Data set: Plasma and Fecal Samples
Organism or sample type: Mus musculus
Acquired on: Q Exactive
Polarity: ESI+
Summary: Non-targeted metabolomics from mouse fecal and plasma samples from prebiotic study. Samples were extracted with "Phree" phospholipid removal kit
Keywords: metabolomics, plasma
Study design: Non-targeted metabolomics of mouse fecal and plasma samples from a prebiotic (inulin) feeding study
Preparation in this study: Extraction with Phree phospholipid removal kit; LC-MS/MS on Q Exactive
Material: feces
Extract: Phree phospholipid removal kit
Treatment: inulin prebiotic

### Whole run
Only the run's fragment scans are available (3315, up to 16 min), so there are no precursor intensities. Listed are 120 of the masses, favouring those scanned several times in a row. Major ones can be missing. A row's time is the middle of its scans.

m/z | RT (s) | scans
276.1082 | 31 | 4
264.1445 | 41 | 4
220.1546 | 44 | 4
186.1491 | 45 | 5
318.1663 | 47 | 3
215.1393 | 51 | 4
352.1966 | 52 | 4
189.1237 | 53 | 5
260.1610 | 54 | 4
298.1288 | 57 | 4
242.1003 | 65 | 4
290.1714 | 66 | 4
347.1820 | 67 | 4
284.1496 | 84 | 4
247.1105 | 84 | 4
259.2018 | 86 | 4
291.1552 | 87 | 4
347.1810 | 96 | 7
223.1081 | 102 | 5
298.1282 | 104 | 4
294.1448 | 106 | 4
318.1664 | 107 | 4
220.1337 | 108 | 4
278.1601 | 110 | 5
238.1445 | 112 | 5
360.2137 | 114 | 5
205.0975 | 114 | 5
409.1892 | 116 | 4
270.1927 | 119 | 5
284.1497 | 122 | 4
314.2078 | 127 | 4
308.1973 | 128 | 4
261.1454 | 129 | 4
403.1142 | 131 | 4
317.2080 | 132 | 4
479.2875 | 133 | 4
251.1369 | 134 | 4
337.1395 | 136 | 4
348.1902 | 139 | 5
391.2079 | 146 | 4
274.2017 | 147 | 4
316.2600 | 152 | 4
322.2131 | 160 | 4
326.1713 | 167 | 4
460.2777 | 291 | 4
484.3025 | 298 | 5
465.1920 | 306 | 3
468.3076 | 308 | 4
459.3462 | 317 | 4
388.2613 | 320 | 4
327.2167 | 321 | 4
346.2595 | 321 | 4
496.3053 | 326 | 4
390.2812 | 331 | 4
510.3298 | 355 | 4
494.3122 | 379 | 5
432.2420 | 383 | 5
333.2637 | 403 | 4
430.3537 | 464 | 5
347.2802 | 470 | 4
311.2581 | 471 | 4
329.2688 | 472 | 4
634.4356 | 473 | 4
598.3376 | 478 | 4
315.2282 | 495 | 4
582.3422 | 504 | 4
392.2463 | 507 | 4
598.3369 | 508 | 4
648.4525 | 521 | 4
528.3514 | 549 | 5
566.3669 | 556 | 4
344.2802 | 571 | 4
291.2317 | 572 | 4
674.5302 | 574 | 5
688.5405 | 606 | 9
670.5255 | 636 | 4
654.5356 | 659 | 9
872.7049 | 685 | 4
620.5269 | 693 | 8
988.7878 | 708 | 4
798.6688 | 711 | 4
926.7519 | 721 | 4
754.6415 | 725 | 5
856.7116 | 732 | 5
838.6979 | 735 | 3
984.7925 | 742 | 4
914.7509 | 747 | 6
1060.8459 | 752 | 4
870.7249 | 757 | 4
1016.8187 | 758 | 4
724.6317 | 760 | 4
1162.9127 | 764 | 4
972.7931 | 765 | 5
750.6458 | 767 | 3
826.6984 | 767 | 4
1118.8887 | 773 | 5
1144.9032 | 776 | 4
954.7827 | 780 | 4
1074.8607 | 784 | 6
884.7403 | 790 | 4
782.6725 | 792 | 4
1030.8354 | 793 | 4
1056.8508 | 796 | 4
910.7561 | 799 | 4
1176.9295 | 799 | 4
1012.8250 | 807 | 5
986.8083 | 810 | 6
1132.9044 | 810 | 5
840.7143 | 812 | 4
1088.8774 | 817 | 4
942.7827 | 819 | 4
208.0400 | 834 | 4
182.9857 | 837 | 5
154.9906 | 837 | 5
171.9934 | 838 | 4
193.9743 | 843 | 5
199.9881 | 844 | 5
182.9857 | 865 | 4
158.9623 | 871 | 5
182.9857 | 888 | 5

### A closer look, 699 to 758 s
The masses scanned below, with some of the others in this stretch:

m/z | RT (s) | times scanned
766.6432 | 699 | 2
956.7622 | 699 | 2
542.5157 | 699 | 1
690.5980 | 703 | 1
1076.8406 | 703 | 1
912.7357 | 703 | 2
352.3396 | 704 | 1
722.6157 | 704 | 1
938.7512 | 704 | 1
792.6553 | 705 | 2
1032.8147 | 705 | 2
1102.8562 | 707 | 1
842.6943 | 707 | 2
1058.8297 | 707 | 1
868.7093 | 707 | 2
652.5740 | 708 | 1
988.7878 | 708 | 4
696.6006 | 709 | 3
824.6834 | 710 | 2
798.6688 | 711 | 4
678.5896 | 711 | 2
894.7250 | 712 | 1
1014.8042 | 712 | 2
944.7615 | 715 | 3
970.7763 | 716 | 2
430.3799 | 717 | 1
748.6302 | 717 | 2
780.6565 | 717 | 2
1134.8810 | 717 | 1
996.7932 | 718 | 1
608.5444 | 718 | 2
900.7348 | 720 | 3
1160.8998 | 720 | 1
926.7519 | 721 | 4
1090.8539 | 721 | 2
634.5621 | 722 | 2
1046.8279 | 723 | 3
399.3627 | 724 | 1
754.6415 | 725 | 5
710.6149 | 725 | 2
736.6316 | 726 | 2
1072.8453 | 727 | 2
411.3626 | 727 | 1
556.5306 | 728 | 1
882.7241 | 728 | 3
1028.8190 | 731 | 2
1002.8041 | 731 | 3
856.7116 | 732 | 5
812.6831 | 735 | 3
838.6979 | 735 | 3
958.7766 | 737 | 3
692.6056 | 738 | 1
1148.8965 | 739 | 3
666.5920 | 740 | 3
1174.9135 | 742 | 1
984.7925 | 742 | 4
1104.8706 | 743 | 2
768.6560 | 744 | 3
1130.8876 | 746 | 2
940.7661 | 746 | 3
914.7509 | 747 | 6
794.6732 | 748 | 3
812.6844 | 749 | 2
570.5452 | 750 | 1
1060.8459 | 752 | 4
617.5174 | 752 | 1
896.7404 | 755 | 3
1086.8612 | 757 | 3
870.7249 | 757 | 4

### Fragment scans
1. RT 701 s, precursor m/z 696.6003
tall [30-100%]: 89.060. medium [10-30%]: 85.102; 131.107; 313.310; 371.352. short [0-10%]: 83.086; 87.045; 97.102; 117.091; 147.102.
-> Ion C38H82NO9+, likely [M+NH4]+ of C38H78O9; structure open. This scan alone may not settle the call.
Peak formulas, by exact mass: 83.086: C6H11+; 85.102: C6H13+; 87.045: C4H7O2+; 97.102: C7H13+; 117.091: C6H13O2+; 131.107: C7H15O2+; 147.102: C7H15O3+; 313.310: C20H41O2+; 371.352: C23H47O3+
Ranked candidates for C38H78O9 [M+NH4]+: CCCCCCCCCCCCCCOCC(C)OCC(C)OCC(C)OCC(C)OCC(C)OCC(C)OCC(C)OCC(C)O (in silico) (14%); not listed (86%)

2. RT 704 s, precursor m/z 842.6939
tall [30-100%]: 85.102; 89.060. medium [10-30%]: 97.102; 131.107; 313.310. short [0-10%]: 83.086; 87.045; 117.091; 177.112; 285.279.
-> Tentative composition C45H96NO12+.
Peak formulas, by exact mass: 83.086: C6H11+; 85.102: C6H13+; 87.045: C4H7O2+; 97.102: C7H13+; 117.091: C6H13O2+; 131.107: C7H15O2+; 285.279: C18H37O2+; 313.310: C20H41O2+

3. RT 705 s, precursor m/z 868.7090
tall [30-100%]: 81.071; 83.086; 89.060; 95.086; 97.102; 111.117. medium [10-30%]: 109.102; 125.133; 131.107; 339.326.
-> Tentative composition C47H98NO12+.
Peak formulas, by exact mass: 81.071: C6H9+; 83.086: C6H11+; 95.086: C7H11+; 97.102: C7H13+; 109.102: C8H13+; 111.117: C8H15+; 125.133: C9H17+; 131.107: C7H15O2+; 339.326: C22H43O2+

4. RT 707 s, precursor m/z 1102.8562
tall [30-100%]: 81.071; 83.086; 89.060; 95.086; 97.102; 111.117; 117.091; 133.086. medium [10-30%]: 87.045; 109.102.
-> Small ions: 133.086 C6H13O3+, 117.091 C6H13O2+, 111.117 C8H15+, 109.102 C8H13+, 97.102 C7H13+, 95.086 C7H11+, 89.060 C4H9O2+, 87.045 C4H7O2+, 83.086 C6H11+, 81.071 C6H9+. Formula: undetermined. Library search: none.

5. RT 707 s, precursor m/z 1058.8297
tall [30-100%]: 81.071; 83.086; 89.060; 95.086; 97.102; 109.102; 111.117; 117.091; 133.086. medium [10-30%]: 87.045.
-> Tentative composition C56H116NO16+. This ion alone may not settle the call.
Peak formulas, by exact mass: 81.071: C6H9+; 83.086: C6H11+; 87.045: C4H7O2+; 95.086: C7H11+; 97.102: C7H13+; 109.102: C8H13+; 111.117: C8H15+; 117.091: C6H13O2+

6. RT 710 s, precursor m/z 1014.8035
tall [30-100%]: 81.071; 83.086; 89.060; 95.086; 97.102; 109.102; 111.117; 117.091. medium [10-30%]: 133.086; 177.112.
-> Small ions: 133.086 C6H13O3+, 117.091 C6H13O2+, 111.117 C8H15+, 109.102 C8H13+, 97.102 C7H13+, 95.086 C7H11+, 89.060 C4H9O2+, 83.086 C6H11+, 81.071 C6H9+. Formula: undetermined. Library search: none.

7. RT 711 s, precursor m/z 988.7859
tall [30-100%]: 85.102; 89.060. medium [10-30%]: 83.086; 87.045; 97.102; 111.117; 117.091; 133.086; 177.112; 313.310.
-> Small ions: 133.086 C6H13O3+, 117.091 C6H13O2+, 111.117 C8H15+, 97.102 C7H13+, 89.060 C4H9O2+, 87.045 C4H7O2+, 85.102 C6H13+, 83.086 C6H11+. Formula: undetermined. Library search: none.

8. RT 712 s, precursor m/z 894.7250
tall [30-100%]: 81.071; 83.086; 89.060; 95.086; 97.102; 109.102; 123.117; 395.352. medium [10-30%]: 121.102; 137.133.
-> Small ions: 137.133 C10H17+, 123.117 C9H15+, 121.102 C9H13+, 109.102 C8H13+, 97.102 C7H13+, 95.086 C7H11+, 89.060 C4H9O2+, 83.086 C6H11+, 81.071 C6H9+. Formula: undetermined. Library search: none.

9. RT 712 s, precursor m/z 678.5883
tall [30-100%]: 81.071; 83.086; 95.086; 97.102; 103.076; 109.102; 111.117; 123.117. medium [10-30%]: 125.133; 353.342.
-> Tentative composition C38H80NO8+. This ion alone may not settle the call.
Peak formulas, by exact mass: 81.071: C6H9+; 83.086: C6H11+; 95.086: C7H11+; 97.102: C7H13+; 103.076: C5H11O2+; 109.102: C8H13+; 111.117: C8H15+; 123.117: C9H15+; 125.133: C9H17+; 353.342: C23H45O2+

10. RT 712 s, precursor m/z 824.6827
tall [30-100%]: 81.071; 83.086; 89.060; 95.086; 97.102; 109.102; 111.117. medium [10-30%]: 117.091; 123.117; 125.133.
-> Small ions: 125.133 C9H17+, 123.117 C9H15+, 117.091 C6H13O2+, 111.117 C8H15+, 109.102 C8H13+, 97.102 C7H13+, 95.086 C7H11+, 89.060 C4H9O2+, 83.086 C6H11+, 81.071 C6H9+. Formula: undetermined. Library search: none.

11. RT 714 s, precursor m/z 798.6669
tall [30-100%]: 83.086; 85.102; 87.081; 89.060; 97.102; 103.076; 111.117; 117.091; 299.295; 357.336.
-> Small ions: 117.091 C6H13O2+, 111.117 C8H15+, 103.076 C5H11O2+, 97.102 C7H13+, 89.060 C4H9O2+, 87.081 C5H11O+, 85.102 C6H13+, 83.086 C6H11+. Formula: undetermined. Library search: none.

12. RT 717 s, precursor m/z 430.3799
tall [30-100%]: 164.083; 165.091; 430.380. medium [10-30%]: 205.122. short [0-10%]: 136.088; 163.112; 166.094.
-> Formula: undetermined. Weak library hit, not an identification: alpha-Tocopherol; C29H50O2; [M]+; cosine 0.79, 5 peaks.

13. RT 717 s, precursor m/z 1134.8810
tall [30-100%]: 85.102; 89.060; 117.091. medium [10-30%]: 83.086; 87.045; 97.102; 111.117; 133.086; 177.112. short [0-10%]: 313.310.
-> Small ions: 133.086 C6H13O3+, 117.091 C6H13O2+, 111.117 C8H15+, 97.102 C7H13+, 89.060 C4H9O2+, 87.045 C4H7O2+, 85.102 C6H13+, 83.086 C6H11+. Formula: undetermined. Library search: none.

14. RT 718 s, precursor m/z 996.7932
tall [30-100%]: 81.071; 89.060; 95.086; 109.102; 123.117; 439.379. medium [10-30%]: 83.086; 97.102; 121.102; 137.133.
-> Small ions: 137.133 C10H17+, 123.117 C9H15+, 121.102 C9H13+, 109.102 C8H13+, 97.102 C7H13+, 95.086 C7H11+, 89.060 C4H9O2+, 83.086 C6H11+, 81.071 C6H9+. Formula: undetermined. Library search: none.

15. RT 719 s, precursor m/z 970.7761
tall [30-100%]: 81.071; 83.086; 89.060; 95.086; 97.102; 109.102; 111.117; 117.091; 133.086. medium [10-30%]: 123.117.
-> Small ions: 133.086 C6H13O3+, 123.117 C9H15+, 117.091 C6H13O2+, 111.117 C8H15+, 109.102 C8H13+, 97.102 C7H13+, 95.086 C7H11+, 89.060 C4H9O2+, 83.086 C6H11+, 81.071 C6H9+. Formula: undetermined. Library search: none.

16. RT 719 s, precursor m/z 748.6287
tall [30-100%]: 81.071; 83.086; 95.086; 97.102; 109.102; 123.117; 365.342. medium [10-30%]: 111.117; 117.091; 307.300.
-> Small ions: 123.117 C9H15+, 117.091 C6H13O2+, 111.117 C8H15+, 109.102 C8H13+, 97.102 C7H13+, 95.086 C7H11+, 83.086 C6H11+, 81.071 C6H9+. Formula candidates: C42H86NO9+, score 0.39. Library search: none.

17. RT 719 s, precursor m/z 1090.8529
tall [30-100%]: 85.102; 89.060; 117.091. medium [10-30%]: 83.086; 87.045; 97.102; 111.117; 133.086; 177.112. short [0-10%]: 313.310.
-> Small ions: 133.086 C6H13O3+, 117.091 C6H13O2+, 111.117 C8H15+, 97.102 C7H13+, 89.060 C4H9O2+, 87.045 C4H7O2+, 85.102 C6H13+, 83.086 C6H11+. Formula: undetermined. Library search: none.

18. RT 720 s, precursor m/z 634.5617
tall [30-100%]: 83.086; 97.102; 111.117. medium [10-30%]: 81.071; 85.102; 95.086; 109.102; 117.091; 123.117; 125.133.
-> Tentative composition C36H76NO7+.
Peak formulas, by exact mass: 81.071: C6H9+; 83.086: C6H11+; 85.102: C6H13+; 95.086: C7H11+; 97.102: C7H13+; 109.102: C8H13+; 111.117: C8H15+; 117.091: C6H13O2+; 123.117: C9H15+; 125.133: C9H17+
Ranked candidates for C36H72O7 [M+NH4]+: CCCCCCCCC=CCCCCCCCCOCC(C)OCC(C)OCC(C)OCC(C)OCC(C)OCC(C)O (in silico) (15%); not listed (85%)

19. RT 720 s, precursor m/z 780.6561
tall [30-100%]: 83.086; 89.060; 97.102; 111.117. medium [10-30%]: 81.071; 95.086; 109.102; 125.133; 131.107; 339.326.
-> Tentative composition C43H90NO10+.
Peak formulas, by exact mass: 81.071: C6H9+; 83.086: C6H11+; 95.086: C7H11+; 97.102: C7H13+; 109.102: C8H13+; 111.117: C8H15+; 125.133: C9H17+; 131.107: C7H15O2+; 339.326: C22H43O2+

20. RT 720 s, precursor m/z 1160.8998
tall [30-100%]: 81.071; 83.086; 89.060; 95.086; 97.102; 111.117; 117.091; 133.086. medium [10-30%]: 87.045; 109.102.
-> Small ions: 133.086 C6H13O3+, 117.091 C6H13O2+, 111.117 C8H15+, 109.102 C8H13+, 97.102 C7H13+, 95.086 C7H11+, 89.060 C4H9O2+, 87.045 C4H7O2+, 83.086 C6H11+, 81.071 C6H9+. Formula: undetermined. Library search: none.

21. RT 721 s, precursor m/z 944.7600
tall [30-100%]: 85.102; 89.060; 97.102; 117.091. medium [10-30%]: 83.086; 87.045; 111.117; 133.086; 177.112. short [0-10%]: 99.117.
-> Small ions: 133.086 C6H13O3+, 117.091 C6H13O2+, 111.117 C8H15+, 99.117 C7H15+, 97.102 C7H13+, 89.060 C4H9O2+, 87.045 C4H7O2+, 85.102 C6H13+, 83.086 C6H11+. Formula: undetermined. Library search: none.

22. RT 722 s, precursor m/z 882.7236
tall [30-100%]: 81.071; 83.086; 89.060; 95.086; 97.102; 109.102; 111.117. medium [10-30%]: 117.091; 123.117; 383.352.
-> Tentative composition C48H100NO12+. This ion alone may not settle the call.
Peak formulas, by exact mass: 81.071: C6H9+; 83.086: C6H11+; 95.086: C7H11+; 97.102: C7H13+; 109.102: C8H13+; 111.117: C8H15+; 117.091: C6H13O2+; 123.117: C9H15+; 383.352: C24H47O3+

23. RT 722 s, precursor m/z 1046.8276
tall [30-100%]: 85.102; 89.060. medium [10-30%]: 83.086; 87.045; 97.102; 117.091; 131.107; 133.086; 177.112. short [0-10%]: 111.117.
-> Small ions: 133.086 C6H13O3+, 131.107 C7H15O2+, 117.091 C6H13O2+, 111.117 C8H15+, 97.102 C7H13+, 89.060 C4H9O2+, 87.045 C4H7O2+, 85.102 C6H13+, 83.086 C6H11+. Formula: undetermined. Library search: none.

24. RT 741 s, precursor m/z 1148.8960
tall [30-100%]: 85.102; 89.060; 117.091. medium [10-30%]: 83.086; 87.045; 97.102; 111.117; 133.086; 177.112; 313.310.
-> Small ions: 133.086 C6H13O3+, 117.091 C6H13O2+, 111.117 C8H15+, 97.102 C7H13+, 89.060 C4H9O2+, 87.045 C4H7O2+, 85.102 C6H13+, 83.086 C6H11+. Formula: undetermined. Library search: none.

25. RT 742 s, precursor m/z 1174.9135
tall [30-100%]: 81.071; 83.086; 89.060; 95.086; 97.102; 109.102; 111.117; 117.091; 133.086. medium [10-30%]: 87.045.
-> Small ions: 133.086 C6H13O3+, 117.091 C6H13O2+, 111.117 C8H15+, 109.102 C8H13+, 97.102 C7H13+, 95.086 C7H11+, 89.060 C4H9O2+, 87.045 C4H7O2+, 83.086 C6H11+, 81.071 C6H9+. Formula: undetermined. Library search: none.

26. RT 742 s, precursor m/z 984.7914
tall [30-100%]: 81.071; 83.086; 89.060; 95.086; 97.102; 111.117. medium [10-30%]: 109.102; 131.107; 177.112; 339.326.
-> Tentative composition C53H110NO14+. This ion alone may not settle the call.
Peak formulas, by exact mass: 81.071: C6H9+; 83.086: C6H11+; 95.086: C7H11+; 97.102: C7H13+; 109.102: C8H13+; 111.117: C8H15+; 131.107: C7H15O2+; 339.326: C22H43O2+

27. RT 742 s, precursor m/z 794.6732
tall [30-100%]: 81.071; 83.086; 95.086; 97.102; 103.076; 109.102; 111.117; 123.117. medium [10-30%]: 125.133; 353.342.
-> Tentative composition C44H92NO10+. This ion alone may not settle the call.
Peak formulas, by exact mass: 81.071: C6H9+; 83.086: C6H11+; 95.086: C7H11+; 97.102: C7H13+; 103.076: C5H11O2+; 109.102: C8H13+; 111.117: C8H15+; 123.117: C9H15+; 125.133: C9H17+; 353.342: C23H45O2+

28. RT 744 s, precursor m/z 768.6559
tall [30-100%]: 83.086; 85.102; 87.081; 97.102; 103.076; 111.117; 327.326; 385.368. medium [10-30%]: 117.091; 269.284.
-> Ion C42H90NO10+, likely [M+NH4]+ of C42H86O10; structure open.
Peak formulas, by exact mass: 83.086: C6H11+; 85.102: C6H13+; 87.081: C5H11O+; 97.102: C7H13+; 103.076: C5H11O2+; 111.117: C8H15+; 117.091: C6H13O2+; 269.284: C18H37O+; 327.326: C21H43O2+; 385.368: C24H49O3+
Ranked candidates for C42H86O10 [M+NH4]+: CCCCCCCCCCCCCCCCOCCOCC(C)OCC(C)OCC(C)OCC(C)OCC(C)OCC(C)OCC(C)OCC(C)O (in silico) (13%); not listed (87%)

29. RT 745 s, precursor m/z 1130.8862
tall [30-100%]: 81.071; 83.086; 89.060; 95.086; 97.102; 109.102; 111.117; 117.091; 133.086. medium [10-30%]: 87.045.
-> Small ions: 133.086 C6H13O3+, 117.091 C6H13O2+, 111.117 C8H15+, 109.102 C8H13+, 97.102 C7H13+, 95.086 C7H11+, 89.060 C4H9O2+, 87.045 C4H7O2+, 83.086 C6H11+, 81.071 C6H9+. Formula: undetermined. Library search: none.

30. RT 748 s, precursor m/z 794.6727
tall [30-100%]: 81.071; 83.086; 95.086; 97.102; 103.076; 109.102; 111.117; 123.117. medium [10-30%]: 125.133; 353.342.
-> Small ions: 125.133 C9H17+, 123.117 C9H15+, 111.117 C8H15+, 109.102 C8H13+, 103.076 C5H11O2+, 97.102 C7H13+, 95.086 C7H11+, 83.086 C6H11+, 81.071 C6H9+. Formula: undetermined. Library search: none.

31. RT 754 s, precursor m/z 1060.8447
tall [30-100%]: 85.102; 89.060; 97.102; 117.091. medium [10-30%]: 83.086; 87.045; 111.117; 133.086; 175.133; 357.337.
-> Ion C56H118NO16+, likely [M+NH4]+ of C56H114O16; structure open.
Peak formulas, by exact mass: 83.086: C6H11+; 85.102: C6H13+; 87.045: C4H7O2+; 97.102: C7H13+; 111.117: C8H15+; 117.091: C6H13O2+; 175.133: C9H19O3+; 357.337: C22H45O3+

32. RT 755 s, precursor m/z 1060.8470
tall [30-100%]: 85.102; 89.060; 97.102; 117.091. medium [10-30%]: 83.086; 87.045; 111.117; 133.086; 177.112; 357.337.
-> Ion C56H118NO16+, likely [M+NH4]+ of C56H114O16; structure open.
Peak formulas, by exact mass: 83.086: C6H11+; 85.102: C6H13+; 87.045: C4H7O2+; 97.102: C7H13+; 111.117: C8H15+; 117.091: C6H13O2+; 357.337: C22H45O3+

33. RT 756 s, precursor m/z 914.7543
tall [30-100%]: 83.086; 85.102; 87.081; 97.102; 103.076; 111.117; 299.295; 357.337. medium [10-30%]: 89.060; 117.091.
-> Ion C49H104NO13+, likely [M+NH4]+ of C49H100O13; structure open.
Peak formulas, by exact mass: 83.086: C6H11+; 85.102: C6H13+; 87.081: C5H11O+; 97.102: C7H13+; 103.076: C5H11O2+; 111.117: C8H15+; 117.091: C6H13O2+; 299.295: C19H39O2+; 357.337: C22H45O3+

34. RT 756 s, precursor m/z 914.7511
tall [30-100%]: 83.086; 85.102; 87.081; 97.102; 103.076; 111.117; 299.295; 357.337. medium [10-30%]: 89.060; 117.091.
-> Ion C49H104NO13+, likely [M+NH4]+ of C49H100O13; structure open.
Peak formulas, by exact mass: 83.086: C6H11+; 85.102: C6H13+; 87.081: C5H11O+; 97.102: C7H13+; 103.076: C5H11O2+; 111.117: C8H15+; 117.091: C6H13O2+; 299.295: C19H39O2+; 357.337: C22H45O3+

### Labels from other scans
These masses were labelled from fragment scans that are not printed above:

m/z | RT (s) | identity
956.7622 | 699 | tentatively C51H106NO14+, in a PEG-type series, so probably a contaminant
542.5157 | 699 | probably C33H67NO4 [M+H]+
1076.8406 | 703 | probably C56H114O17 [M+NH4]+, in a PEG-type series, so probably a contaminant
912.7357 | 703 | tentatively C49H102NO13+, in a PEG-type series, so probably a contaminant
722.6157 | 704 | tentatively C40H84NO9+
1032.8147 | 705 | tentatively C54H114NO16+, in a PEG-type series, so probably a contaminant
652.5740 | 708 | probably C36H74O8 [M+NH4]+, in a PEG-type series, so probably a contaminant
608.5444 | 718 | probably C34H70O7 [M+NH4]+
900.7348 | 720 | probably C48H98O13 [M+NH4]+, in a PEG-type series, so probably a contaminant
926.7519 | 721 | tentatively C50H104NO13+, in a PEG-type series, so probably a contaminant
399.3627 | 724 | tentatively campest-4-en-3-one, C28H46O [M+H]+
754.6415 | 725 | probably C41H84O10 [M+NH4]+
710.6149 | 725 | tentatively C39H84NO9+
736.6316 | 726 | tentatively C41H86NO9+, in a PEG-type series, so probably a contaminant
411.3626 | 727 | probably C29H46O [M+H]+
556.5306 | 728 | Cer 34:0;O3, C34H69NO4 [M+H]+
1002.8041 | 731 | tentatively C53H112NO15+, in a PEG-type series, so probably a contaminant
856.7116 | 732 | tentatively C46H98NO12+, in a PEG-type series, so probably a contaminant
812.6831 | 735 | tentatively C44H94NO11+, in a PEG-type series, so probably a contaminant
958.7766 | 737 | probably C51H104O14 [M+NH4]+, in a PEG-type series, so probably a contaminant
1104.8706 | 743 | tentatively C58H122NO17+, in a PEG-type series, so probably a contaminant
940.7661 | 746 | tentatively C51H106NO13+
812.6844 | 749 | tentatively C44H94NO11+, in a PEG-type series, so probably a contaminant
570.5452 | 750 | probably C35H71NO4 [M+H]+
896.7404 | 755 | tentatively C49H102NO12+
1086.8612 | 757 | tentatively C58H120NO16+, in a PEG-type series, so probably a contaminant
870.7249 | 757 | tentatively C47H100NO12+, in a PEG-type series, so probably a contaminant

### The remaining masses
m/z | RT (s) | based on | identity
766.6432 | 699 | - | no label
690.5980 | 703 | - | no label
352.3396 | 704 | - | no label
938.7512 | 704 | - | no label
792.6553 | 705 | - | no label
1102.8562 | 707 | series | likely a PEG-type polymer or detergent, one of a series with steps of C2H4O
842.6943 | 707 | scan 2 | tentatively C45H96NO12+
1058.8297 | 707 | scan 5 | tentatively C56H116NO16+, in a PEG-type series, so probably a contaminant
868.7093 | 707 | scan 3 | tentatively C47H98NO12+, in a PEG-type series, so probably a contaminant
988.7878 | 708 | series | likely a PEG-type polymer or detergent, one of a series with steps of C2H4O
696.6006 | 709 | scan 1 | probably C38H78O9 [M+NH4]+, in a PEG-type series, so probably a contaminant
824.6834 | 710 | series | likely a PEG-type polymer or detergent, one of a series with steps of C2H4O
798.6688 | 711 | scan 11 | no label
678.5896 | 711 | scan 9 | tentatively C38H80NO8+
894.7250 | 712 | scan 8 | no label
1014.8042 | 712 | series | likely a PEG-type polymer or detergent, one of a series with steps of C2H4O
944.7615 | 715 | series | likely a PEG-type polymer or detergent, one of a series with steps of C2H4O
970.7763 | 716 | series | likely a PEG-type polymer or detergent, one of a series with steps of C2H4O
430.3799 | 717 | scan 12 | no label
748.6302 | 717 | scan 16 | no label
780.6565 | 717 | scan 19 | tentatively C43H90NO10+, in a PEG-type series, so probably a contaminant
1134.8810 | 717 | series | likely a PEG-type polymer or detergent, one of a series with steps of C2H4O
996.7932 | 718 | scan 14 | no label
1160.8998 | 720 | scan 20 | no label
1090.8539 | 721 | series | likely a PEG-type polymer or detergent, one of a series with steps of C2H4O
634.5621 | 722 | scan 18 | tentatively C36H76NO7+
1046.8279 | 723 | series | likely a PEG-type polymer or detergent, one of a series with steps of C2H4O
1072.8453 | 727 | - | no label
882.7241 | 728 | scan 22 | tentatively C48H100NO12+, in a PEG-type series, so probably a contaminant
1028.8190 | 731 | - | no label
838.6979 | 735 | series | likely a PEG-type polymer or detergent, one of a series with steps of C2H4O
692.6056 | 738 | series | likely a PEG-type polymer or detergent, one of a series with steps of C2H4O
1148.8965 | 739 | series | likely a PEG-type polymer or detergent, one of a series with steps of C2H4O
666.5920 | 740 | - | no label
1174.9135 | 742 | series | likely a PEG-type polymer or detergent, one of a series with steps of C2H4O
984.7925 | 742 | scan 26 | tentatively C53H110NO14+
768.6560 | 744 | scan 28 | probably C42H86O10 [M+NH4]+, in a PEG-type series, so probably a contaminant
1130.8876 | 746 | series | likely a PEG-type polymer or detergent, one of a series with steps of C2H4O
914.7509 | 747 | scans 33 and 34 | probably C49H100O13 [M+NH4]+, in a PEG-type series, so probably a contaminant
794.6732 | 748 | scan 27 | tentatively C44H92NO10+, in a PEG-type series, so probably a contaminant
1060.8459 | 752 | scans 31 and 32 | probably C56H114O16 [M+NH4]+, in a PEG-type series, so probably a contaminant
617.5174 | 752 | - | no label